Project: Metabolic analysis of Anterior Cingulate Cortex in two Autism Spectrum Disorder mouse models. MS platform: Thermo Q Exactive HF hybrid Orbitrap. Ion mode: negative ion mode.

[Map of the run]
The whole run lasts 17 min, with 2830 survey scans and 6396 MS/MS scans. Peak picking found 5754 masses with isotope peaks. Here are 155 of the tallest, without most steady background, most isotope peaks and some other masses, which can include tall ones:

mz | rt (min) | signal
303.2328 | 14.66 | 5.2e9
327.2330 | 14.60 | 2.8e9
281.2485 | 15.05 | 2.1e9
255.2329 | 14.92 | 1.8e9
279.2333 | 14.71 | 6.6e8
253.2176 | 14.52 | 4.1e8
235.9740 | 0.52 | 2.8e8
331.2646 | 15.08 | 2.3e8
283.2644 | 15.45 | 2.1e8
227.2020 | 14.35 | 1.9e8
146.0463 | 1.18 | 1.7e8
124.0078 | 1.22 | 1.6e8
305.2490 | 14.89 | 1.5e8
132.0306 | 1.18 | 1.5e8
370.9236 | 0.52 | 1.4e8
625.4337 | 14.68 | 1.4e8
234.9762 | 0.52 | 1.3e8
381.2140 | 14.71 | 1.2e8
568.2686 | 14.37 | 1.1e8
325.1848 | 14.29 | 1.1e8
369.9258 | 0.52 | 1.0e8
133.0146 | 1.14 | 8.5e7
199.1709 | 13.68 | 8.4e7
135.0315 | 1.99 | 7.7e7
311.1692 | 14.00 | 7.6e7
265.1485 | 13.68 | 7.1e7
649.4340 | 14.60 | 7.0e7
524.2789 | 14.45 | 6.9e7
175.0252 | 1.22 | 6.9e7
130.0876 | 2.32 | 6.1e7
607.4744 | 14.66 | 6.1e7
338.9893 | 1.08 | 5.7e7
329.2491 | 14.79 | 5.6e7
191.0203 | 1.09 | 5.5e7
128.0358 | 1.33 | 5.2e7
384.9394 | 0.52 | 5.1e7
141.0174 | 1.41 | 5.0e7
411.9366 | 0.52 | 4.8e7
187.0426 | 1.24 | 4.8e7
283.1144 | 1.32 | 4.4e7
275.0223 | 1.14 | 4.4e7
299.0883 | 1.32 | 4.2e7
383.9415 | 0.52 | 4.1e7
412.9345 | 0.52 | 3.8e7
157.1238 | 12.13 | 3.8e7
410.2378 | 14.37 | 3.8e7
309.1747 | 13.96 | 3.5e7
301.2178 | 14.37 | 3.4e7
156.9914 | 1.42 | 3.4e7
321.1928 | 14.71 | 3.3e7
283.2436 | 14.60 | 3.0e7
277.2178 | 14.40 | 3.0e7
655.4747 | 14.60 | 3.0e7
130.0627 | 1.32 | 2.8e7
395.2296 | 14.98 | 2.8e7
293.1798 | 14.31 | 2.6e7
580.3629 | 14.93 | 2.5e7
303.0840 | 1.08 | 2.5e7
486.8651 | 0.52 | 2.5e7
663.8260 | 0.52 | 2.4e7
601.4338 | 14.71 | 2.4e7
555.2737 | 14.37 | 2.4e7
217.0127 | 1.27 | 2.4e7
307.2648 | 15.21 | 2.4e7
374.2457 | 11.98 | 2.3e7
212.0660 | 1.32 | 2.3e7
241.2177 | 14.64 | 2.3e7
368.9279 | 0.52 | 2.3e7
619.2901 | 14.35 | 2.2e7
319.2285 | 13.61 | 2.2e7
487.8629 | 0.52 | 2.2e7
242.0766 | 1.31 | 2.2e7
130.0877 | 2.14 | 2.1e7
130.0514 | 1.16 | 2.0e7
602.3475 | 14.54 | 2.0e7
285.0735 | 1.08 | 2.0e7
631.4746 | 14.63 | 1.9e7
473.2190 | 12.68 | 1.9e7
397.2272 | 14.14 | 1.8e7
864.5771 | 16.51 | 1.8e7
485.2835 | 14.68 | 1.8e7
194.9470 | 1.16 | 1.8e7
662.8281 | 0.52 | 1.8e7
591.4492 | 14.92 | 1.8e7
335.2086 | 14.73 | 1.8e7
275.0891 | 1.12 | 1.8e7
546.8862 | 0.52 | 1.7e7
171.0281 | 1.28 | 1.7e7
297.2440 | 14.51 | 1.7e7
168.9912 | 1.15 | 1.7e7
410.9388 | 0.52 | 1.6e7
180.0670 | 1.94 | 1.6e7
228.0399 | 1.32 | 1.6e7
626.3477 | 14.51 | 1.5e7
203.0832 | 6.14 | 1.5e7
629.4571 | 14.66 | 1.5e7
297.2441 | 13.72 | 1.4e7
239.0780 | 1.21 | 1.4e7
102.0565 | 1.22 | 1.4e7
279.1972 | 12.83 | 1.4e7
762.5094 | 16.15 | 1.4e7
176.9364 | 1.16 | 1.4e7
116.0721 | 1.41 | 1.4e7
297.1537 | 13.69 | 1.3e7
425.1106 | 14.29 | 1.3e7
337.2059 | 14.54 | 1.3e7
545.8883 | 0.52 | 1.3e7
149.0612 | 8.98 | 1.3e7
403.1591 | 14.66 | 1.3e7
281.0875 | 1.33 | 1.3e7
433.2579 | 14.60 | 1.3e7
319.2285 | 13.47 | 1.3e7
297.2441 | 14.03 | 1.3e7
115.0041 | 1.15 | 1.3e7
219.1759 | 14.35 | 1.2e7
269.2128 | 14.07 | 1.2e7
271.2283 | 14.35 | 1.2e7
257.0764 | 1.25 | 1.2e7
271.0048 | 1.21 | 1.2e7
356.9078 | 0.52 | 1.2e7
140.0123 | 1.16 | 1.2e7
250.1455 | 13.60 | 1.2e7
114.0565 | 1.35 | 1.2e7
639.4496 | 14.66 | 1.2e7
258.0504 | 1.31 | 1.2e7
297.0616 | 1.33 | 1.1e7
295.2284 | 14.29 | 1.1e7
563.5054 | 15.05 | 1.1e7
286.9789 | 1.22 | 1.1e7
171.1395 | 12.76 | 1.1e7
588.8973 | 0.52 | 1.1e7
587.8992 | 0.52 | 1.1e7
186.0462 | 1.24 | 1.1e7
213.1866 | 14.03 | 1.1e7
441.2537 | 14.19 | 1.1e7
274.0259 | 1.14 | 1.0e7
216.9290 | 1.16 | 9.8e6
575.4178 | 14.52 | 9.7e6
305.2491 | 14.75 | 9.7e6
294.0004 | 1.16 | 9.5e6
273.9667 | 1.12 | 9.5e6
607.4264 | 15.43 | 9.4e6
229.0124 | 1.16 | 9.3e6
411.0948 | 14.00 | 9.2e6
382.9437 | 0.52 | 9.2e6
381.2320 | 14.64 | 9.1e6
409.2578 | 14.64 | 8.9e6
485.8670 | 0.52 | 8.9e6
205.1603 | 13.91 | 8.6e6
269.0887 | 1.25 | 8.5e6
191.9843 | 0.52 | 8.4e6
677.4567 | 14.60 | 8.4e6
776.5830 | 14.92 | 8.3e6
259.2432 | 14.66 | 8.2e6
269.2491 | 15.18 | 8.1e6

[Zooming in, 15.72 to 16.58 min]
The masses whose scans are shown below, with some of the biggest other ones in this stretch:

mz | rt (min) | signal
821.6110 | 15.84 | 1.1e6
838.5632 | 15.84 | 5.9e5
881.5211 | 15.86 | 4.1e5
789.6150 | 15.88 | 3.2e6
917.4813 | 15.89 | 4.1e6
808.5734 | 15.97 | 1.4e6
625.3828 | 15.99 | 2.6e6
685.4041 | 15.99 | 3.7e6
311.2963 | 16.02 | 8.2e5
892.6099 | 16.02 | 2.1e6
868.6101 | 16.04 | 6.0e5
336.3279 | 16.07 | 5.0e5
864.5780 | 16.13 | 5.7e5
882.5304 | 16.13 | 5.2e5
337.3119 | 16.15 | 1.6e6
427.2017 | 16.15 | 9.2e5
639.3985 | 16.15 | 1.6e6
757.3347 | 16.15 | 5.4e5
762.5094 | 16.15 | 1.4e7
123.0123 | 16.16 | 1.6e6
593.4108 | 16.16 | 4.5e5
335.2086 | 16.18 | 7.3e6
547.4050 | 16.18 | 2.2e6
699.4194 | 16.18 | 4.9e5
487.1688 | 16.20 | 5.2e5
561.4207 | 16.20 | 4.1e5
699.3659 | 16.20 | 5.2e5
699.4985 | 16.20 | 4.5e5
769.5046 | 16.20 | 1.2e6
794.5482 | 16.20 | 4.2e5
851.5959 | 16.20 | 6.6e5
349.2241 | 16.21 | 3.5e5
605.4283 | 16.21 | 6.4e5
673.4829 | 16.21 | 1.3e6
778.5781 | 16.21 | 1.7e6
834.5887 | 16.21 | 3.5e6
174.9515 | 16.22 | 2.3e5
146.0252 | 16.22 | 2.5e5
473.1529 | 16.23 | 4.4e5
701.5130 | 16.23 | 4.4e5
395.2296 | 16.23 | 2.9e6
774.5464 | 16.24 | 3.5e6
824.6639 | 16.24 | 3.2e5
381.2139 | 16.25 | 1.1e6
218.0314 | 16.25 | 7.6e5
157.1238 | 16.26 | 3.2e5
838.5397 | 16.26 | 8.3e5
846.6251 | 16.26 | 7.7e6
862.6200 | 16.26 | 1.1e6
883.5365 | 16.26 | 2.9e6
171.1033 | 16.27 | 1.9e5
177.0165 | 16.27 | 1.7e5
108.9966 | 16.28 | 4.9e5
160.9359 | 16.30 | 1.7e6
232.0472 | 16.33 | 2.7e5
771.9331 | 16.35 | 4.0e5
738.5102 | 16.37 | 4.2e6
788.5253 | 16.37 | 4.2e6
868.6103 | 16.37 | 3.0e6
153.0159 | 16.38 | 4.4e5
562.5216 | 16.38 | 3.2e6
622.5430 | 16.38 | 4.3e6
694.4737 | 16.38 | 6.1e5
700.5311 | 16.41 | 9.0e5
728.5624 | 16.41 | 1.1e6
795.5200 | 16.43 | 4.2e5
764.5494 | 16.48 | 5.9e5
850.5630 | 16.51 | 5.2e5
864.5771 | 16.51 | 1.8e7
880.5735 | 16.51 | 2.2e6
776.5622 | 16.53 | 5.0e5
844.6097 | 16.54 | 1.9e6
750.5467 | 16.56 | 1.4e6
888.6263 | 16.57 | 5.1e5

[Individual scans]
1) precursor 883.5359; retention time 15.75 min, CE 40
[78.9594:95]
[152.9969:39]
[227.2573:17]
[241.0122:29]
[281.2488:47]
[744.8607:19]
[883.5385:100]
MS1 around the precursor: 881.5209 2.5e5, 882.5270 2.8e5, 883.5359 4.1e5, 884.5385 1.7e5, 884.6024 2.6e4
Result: C47H80O13P-; most likely C47H81O13P as [M-H]-. No structure assigned. Class: Glycerophospholipids.
Annotated peaks:
883.5385 = precursor
281.2488 = C18H33O2-
241.0122 = C6H10O8P-
152.9969 = C3H6O5P-
78.9594 = O3P-

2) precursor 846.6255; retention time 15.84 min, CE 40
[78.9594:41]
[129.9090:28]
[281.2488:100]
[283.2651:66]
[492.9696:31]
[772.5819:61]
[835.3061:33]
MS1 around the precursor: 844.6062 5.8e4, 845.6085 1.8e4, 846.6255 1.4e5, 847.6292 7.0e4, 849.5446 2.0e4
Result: C46H89NO10P-; most likely C44H86NO8P as [M+CH3COO]-. No structure assigned.
Annotated peaks:
283.2651 = C18H35O2-
281.2488 = C18H33O2-
78.9594 = O3P-

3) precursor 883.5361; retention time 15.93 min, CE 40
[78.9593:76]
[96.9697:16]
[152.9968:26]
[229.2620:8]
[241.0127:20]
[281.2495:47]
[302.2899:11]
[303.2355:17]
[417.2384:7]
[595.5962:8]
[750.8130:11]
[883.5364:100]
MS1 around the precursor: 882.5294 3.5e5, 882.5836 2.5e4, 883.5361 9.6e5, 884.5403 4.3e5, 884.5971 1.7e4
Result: Fragments are those of a phosphatidylinositol. Mass fits PI 18:1_20:4, C47H81O13P, as [M-H]-. Chain lengths come from the fragments; sn-positions and double-bond positions are open.
Annotated peaks:
883.5364 = precursor
281.2495 = C18H33O2-
241.0127 = C6H10O8P-
152.9968 = C3H6O5P-
96.9697 = H2O4P-
78.9593 = O3P-

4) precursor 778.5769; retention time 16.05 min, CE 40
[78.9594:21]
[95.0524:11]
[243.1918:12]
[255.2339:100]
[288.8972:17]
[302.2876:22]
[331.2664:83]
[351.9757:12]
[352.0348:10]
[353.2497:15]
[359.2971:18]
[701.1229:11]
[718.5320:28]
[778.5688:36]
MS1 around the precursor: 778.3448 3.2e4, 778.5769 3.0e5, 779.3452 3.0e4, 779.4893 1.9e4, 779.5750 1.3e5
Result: Best ion formula, uncertain: C45H81NO7P-.
Annotated peaks:
778.5688 = precursor
718.5320 = C43H75O6P-•
359.2971 = C24H39O2-
353.2497 = C24H33O2-
255.2339 = C16H31O2-
78.9594 = O3P-

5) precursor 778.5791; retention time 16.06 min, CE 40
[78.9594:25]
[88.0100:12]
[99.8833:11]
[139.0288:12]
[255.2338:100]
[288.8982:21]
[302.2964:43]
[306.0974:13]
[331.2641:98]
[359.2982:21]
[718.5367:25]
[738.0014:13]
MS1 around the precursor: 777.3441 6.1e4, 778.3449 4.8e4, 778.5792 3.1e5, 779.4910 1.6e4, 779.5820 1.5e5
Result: C45H81NO7P-; most likely C45H82NO7P as [M-H]-. No structure assigned. Class: Glycerophospholipids. This scan alone may not settle the call.
Annotated peaks:
331.2641 = C22H35O2-
255.2338 = C16H31O2-
139.0288 = C6H5NO3-•
78.9594 = O3P-

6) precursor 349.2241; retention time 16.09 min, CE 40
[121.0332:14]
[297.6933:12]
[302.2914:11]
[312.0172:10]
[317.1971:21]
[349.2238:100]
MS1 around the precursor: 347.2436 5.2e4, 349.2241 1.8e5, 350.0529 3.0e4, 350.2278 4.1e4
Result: Best ion formula, uncertain: C17H33O7-.

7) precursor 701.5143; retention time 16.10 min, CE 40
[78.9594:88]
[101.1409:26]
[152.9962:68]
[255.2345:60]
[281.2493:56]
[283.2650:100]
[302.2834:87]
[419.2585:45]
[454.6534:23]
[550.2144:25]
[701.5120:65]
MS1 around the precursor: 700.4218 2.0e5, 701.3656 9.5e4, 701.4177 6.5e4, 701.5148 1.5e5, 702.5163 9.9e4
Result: Probably PA 36:1, C39H75O8P, as [M-H]-. The spectrum may be mixed.
Annotated peaks:
701.5120 = precursor
419.2585 = C21H40O6P-
283.2650 = C18H35O2-
281.2493 = C18H33O2-
255.2345 = C16H31O2-
152.9962 = C3H6O5P-
78.9594 = O3P-

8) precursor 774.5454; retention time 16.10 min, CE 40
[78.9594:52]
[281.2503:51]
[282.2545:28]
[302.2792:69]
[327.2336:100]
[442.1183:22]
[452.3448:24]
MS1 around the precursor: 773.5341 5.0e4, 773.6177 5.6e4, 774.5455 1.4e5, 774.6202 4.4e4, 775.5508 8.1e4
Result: Best ion formula, uncertain: C45H77NO7P-.
Annotated peaks:
452.3448 = C27H49O3P-•
327.2336 = C22H31O2-
281.2503 = C18H33O2-
78.9594 = O3P-

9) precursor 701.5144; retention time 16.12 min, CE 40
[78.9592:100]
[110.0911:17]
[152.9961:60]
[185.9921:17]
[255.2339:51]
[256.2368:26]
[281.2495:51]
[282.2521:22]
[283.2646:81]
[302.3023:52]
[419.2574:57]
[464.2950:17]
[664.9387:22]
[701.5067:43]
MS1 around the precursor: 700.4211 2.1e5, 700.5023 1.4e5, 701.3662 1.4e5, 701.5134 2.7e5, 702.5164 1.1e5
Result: The fragments point to phosphatidic acid: PA 18:0_18:1, C39H75O8P, [M-H]-.
Annotated peaks:
701.5067 = precursor
419.2574 = C21H40O6P-
283.2646 = C18H35O2-
281.2495 = C18H33O2-
255.2339 = C16H31O2-
152.9961 = C3H6O5P-
78.9592 = O3P-

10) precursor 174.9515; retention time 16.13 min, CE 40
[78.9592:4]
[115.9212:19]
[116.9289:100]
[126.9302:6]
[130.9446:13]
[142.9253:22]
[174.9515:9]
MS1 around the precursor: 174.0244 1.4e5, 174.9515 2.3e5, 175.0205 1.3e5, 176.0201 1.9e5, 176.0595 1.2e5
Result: Reads as inorganic or metal-containing ion. The spectrum may be mixed.

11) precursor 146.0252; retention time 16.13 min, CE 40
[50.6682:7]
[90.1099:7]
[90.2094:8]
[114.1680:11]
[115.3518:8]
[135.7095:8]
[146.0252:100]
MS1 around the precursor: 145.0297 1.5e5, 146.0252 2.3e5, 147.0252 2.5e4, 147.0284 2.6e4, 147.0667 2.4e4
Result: Best ion formula, uncertain: C8H4NO2-. This scan alone may not settle the call.

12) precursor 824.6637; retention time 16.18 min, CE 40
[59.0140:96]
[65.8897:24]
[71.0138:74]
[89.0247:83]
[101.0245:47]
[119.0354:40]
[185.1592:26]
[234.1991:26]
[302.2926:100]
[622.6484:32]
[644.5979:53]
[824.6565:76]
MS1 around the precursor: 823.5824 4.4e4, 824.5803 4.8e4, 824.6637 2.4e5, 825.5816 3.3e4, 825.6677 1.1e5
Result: Unassigned.

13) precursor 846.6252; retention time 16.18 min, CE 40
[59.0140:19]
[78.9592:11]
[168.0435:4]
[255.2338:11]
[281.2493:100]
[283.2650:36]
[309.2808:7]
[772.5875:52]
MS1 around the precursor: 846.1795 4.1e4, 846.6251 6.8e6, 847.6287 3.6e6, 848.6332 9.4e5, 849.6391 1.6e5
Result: phosphatidylcholine; PC 18:0_18:1; C44H86NO8P; [M+CH3COO]-.
Annotated peaks:
772.5875 = C43H83NO8P- (C3H6O2 lost)
309.2808 = C20H37O2-
283.2650 = C18H35O2-
281.2493 = C18H33O2-
255.2338 = C16H31O2-
168.0435 = C4H11NO4P-
78.9592 = O3P-
59.0140 = C2H3O2-

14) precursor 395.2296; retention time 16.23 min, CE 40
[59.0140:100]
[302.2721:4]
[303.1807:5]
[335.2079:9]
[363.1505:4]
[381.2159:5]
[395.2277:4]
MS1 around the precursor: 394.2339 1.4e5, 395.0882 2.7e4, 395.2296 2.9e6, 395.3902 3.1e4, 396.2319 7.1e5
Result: Ranked ion formulas (unconfirmed): C18H35O9- 0.76. Under C18H35O9-: fragments: 335.2079 C16H31O7-, 59.0140 C2H3O2-.

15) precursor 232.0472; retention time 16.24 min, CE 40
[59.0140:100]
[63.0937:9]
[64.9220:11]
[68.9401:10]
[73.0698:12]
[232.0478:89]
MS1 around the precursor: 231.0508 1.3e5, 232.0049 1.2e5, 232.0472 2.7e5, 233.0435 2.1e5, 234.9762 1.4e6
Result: Best ion formula, uncertain: C8H10NO7-. This scan alone may not settle the call.
Possible structures for C8H11NO7 [M-H]- (probability):
0.17 2,3-diacetyloxy-4-amino-4-oxobutanoic acid, CC(=O)OC(C(N)=O)C(OC(C)=O)C(=O)O
0.04 CC(=O)OC1COC2C(O[N+](=O)[O-])COC12
0.79 something else
Annotated peaks:
232.0478 = precursor
59.0140 = C2H3O2- (C6H7NO5 lost)

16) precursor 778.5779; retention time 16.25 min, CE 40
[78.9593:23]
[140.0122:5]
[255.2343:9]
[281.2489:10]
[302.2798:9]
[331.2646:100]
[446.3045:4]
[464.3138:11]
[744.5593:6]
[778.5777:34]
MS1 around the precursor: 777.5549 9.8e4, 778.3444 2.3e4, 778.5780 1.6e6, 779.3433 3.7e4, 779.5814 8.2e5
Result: C45H81NO7P-; most likely C45H82NO7P as [M-H]-. No structure assigned.
Annotated peaks:
778.5777 = precursor
446.3045 = C23H45NO5P-
331.2646 = C22H35O2-
281.2489 = C18H33O2-
255.2343 = C16H31O2-
140.0122 = C2H7NO4P-
78.9593 = O3P-

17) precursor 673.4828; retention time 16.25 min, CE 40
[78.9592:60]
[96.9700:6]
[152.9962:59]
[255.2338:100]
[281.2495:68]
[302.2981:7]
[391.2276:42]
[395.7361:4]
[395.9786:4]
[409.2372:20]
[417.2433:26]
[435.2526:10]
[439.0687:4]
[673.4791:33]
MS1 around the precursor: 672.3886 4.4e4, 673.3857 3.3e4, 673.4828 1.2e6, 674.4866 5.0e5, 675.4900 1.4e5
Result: PA 16:0_18:1, C37H71O8P, [M-H]-; phosphatidic acid by its class-specific fragments.
Annotated peaks:
673.4791 = precursor
435.2526 = C21H40O7P-
417.2433 = C21H38O6P-
409.2372 = C19H38O7P-
391.2276 = C19H36O6P-
281.2495 = C18H33O2-
255.2338 = C16H31O2-
152.9962 = C3H6O5P-
96.9700 = H2O4P-
78.9592 = O3P-

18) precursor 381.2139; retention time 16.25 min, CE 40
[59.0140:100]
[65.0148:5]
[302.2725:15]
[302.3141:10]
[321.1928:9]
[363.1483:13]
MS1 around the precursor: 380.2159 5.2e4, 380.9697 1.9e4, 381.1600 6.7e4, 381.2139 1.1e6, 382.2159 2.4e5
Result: Ranked ion formulas (unconfirmed): C17H33O9- 0.53. Under C17H33O9-: assigned ions: 321.1928 C15H29O7-, 59.0140 C2H3O2-.

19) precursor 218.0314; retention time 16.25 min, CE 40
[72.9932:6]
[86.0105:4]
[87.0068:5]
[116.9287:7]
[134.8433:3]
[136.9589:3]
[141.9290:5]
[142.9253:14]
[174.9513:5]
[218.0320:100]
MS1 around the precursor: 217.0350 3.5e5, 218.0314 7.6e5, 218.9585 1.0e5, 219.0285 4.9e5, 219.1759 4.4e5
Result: Reads as inorganic or metal-containing ion. This scan alone may not settle the call.

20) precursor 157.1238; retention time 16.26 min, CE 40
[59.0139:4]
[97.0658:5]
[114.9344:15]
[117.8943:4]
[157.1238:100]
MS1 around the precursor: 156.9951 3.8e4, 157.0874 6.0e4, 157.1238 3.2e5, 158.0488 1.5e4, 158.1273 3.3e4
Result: C9H17O2-; most likely C9H18O2 as [M-H]-. No structure assigned.

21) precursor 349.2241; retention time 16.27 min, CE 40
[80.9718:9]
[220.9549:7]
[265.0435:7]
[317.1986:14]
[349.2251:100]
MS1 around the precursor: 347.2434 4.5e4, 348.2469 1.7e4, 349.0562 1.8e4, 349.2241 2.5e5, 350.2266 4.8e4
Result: Best ion formula, uncertain: C17H33O7-.

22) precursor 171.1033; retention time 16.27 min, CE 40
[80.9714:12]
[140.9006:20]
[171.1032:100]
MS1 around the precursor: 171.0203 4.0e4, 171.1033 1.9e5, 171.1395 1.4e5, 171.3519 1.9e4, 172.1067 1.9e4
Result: Composition C9H15O3-; not identified further. This scan alone may not settle the call. The spectrum may be mixed.

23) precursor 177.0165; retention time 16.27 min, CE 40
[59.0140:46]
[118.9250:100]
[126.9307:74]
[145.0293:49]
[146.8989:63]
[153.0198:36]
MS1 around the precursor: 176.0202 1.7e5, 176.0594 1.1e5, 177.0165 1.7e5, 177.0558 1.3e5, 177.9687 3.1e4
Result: Reads as inorganic or metal-containing ion. The spectrum may be mixed.

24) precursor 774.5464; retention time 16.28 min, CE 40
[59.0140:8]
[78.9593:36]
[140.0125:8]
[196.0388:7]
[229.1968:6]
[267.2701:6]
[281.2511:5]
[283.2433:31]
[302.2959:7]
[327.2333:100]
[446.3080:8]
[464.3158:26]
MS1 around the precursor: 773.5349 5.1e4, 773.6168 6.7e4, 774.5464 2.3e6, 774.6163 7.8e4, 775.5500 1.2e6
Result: A weak lead: PE O-40:7, C45H78NO7P, [M-H]-.
Annotated peaks:
464.3158 = C23H47NO6P-
327.2333 = C22H31O2-
283.2433 = C21H31-
267.2701 = C18H35O-
229.1968 = C17H25-
196.0388 = C5H11NO5P-
140.0125 = C2H7NO4P-
78.9593 = O3P-
59.0140 = C2H3O2-

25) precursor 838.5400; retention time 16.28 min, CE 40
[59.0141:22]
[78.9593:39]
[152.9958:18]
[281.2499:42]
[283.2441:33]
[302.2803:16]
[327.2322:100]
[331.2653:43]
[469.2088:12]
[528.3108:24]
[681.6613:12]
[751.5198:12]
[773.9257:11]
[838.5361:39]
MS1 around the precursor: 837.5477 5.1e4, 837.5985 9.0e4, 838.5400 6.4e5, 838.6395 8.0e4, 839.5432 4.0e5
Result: [M-H]- of PE 22:4_22:6, C49H78NO8P (rule-based lipid annotation).
Annotated peaks:
838.5361 = precursor
528.3108 = C27H47NO7P-
331.2653 = C22H35O2-
327.2322 = C15H36O5P-
283.2441 = C21H31-
281.2499 = C18H33O2-
152.9958 = C3H6O5P-
78.9593 = O3P-
59.0141 = C2H3O2-

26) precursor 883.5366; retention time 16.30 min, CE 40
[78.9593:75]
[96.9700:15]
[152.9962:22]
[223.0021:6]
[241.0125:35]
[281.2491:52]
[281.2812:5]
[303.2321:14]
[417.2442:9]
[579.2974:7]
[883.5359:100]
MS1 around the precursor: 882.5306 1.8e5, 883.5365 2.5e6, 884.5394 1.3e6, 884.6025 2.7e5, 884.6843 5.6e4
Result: phosphatidylinositol; PI 18:1_20:4; C47H81O13P; [M-H]-.
Annotated peaks:
883.5359 = precursor
579.2974 = C27H48O11P-
417.2442 = C28H33O3-
281.2491 = C18H33O2-
241.0125 = C6H10O8P-
223.0021 = C6H8O7P-
152.9962 = C3H6O5P-
96.9700 = H2O4P-
78.9593 = O3P-

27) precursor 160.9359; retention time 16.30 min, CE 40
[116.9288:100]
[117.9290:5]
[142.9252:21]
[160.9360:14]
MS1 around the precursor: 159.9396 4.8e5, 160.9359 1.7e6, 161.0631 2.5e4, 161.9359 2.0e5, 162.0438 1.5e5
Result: Reads as inorganic or metal-containing ion.

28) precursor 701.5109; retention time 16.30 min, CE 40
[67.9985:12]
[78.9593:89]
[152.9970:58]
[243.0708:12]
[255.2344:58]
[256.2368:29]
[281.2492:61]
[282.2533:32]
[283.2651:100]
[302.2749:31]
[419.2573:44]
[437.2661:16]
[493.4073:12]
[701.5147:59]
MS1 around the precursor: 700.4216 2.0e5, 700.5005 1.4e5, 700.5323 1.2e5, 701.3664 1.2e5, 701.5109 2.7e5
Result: Probably PA 36:1, C39H75O8P, as [M-H]-.
Annotated peaks:
701.5147 = precursor
419.2573 = C21H40O6P-
283.2651 = C18H35O2-
281.2492 = C18H33O2-
255.2344 = C16H31O2-
152.9970 = C3H6O5P-
78.9593 = O3P-

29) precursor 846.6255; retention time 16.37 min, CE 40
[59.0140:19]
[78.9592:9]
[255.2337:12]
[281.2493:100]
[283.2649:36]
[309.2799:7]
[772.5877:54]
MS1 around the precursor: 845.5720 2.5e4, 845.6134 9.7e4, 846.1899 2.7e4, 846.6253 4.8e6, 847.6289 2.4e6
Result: PC 18:0_18:1, C44H86NO8P, [M+CH3COO]-; phosphatidylcholine by its class-specific fragments.
Annotated peaks:
772.5877 = C43H83NO8P- (C3H6O2 lost)
309.2799 = C20H37O2-
283.2649 = C18H35O2-
281.2493 = C18H33O2-
255.2337 = C16H31O2-
78.9592 = O3P-
59.0140 = C2H3O2-

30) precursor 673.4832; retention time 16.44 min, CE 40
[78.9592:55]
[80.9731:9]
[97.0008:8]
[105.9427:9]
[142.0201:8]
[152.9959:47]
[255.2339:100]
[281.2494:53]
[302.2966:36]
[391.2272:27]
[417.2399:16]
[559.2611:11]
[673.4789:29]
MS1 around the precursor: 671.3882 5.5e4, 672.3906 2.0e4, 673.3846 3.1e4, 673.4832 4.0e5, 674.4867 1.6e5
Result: [M-H]- of PA 16:0_18:1, C37H71O8P (rule-based lipid annotation).
Annotated peaks:
673.4789 = precursor
391.2272 = C19H36O6P-
281.2494 = C18H33O2-
255.2339 = C16H31O2-
152.9959 = C3H6O5P-
78.9592 = O3P-

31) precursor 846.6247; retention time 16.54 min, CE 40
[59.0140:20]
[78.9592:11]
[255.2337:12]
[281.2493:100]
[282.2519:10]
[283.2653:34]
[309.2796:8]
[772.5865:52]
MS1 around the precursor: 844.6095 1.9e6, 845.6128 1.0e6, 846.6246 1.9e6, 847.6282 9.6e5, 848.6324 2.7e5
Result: Fragments are those of a phosphatidylcholine. Mass fits PC 18:0_18:1, C44H86NO8P, as [M+CH3COO]-.
Annotated peaks:
772.5865 = C43H83NO8P- (C3H6O2 lost)
283.2653 = C18H35O2-
281.2493 = C18H33O2-
255.2337 = C16H31O2-
78.9592 = O3P-
59.0140 = C2H3O2-

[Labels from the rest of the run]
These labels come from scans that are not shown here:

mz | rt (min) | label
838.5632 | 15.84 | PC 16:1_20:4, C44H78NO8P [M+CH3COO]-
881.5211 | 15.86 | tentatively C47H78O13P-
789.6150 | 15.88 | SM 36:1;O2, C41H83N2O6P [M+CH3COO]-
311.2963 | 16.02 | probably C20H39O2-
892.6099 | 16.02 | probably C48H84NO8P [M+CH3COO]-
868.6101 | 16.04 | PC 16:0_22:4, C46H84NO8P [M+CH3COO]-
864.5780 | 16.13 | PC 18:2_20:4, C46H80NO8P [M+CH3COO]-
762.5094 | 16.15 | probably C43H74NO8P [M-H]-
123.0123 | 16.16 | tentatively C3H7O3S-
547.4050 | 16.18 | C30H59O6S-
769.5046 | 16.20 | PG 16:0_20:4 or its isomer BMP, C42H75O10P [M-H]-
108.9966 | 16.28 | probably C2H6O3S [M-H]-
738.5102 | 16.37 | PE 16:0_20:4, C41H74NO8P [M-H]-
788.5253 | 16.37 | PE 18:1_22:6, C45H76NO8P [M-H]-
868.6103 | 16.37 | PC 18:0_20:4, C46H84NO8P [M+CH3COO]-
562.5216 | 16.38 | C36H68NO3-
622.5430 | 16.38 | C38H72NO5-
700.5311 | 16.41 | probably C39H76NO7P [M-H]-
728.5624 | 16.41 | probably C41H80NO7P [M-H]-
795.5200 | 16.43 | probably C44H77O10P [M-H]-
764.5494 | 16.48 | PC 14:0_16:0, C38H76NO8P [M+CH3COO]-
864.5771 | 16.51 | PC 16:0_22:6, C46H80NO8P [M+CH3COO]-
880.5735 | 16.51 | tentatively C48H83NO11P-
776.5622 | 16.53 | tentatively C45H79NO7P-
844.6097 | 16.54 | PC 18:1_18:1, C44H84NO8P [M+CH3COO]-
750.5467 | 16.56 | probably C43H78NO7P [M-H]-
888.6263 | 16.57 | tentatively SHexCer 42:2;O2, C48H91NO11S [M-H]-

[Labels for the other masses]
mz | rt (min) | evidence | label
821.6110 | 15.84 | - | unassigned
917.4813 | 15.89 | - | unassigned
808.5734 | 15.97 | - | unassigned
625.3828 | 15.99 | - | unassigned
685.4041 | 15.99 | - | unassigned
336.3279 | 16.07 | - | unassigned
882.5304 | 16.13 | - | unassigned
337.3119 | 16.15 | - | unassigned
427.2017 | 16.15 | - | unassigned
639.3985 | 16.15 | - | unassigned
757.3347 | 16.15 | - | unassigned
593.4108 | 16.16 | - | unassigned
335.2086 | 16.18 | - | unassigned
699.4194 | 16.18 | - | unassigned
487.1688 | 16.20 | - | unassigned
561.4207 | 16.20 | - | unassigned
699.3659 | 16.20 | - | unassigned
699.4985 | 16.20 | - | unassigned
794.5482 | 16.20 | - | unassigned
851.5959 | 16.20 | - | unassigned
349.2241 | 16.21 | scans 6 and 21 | tentatively C17H33O7-
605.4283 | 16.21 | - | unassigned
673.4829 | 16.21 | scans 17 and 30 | PA 16:0_18:1, C37H71O8P [M-H]-
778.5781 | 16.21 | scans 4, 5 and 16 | probably C45H82NO7P [M-H]-
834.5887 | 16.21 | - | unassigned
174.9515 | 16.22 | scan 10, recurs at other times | probably an inorganic or metal-containing ion (perhaps background, or a peak's tail)
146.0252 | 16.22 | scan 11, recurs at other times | tentatively C8H4NO2- (perhaps background, or a peak's tail)
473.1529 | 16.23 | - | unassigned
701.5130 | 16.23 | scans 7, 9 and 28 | likely PA 36:1, C39H75O8P [M-H]- (the spectrum may be mixed)
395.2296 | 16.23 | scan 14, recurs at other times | unassigned (perhaps background, or a peak's tail)
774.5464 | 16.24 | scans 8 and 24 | tentatively PE O-40:7, C45H78NO7P [M-H]-
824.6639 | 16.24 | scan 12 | unassigned
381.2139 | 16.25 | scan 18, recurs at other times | unassigned (perhaps background, or a peak's tail)
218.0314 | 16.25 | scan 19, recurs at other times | probably an inorganic or metal-containing ion (perhaps background, or a peak's tail)
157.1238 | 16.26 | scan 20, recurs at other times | probably C9H18O2 [M-H]- (perhaps background, or a peak's tail)
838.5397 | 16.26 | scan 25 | PE 22:4_22:6, C49H78NO8P [M-H]-
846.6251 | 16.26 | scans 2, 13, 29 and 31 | PC 18:0_18:1, C44H86NO8P [M+CH3COO]-
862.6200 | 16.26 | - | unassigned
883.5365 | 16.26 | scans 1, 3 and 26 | PI 18:1_20:4, C47H81O13P [M-H]-
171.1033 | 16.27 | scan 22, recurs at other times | probably C9H15O3- (the spectrum may be mixed) (perhaps background, or a peak's tail)
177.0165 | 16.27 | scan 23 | probably an inorganic or metal-containing ion
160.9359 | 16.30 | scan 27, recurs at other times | probably an inorganic or metal-containing ion (perhaps background, or a peak's tail)
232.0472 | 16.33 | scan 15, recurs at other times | tentatively C8H10NO7- (perhaps background, or a peak's tail)
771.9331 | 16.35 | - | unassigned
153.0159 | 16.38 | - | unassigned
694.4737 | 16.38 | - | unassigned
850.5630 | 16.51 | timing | probably [M+HCOO]- of the molecule that gives 864.5771 (PC 16:0_22:6)

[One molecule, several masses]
- At 16.51 min, 2 masses probably come from one molecule, PC 16:0_22:6 (C46H80NO8P): 864.5771 [M+CH3COO]- and 850.5630 [M+HCOO]-.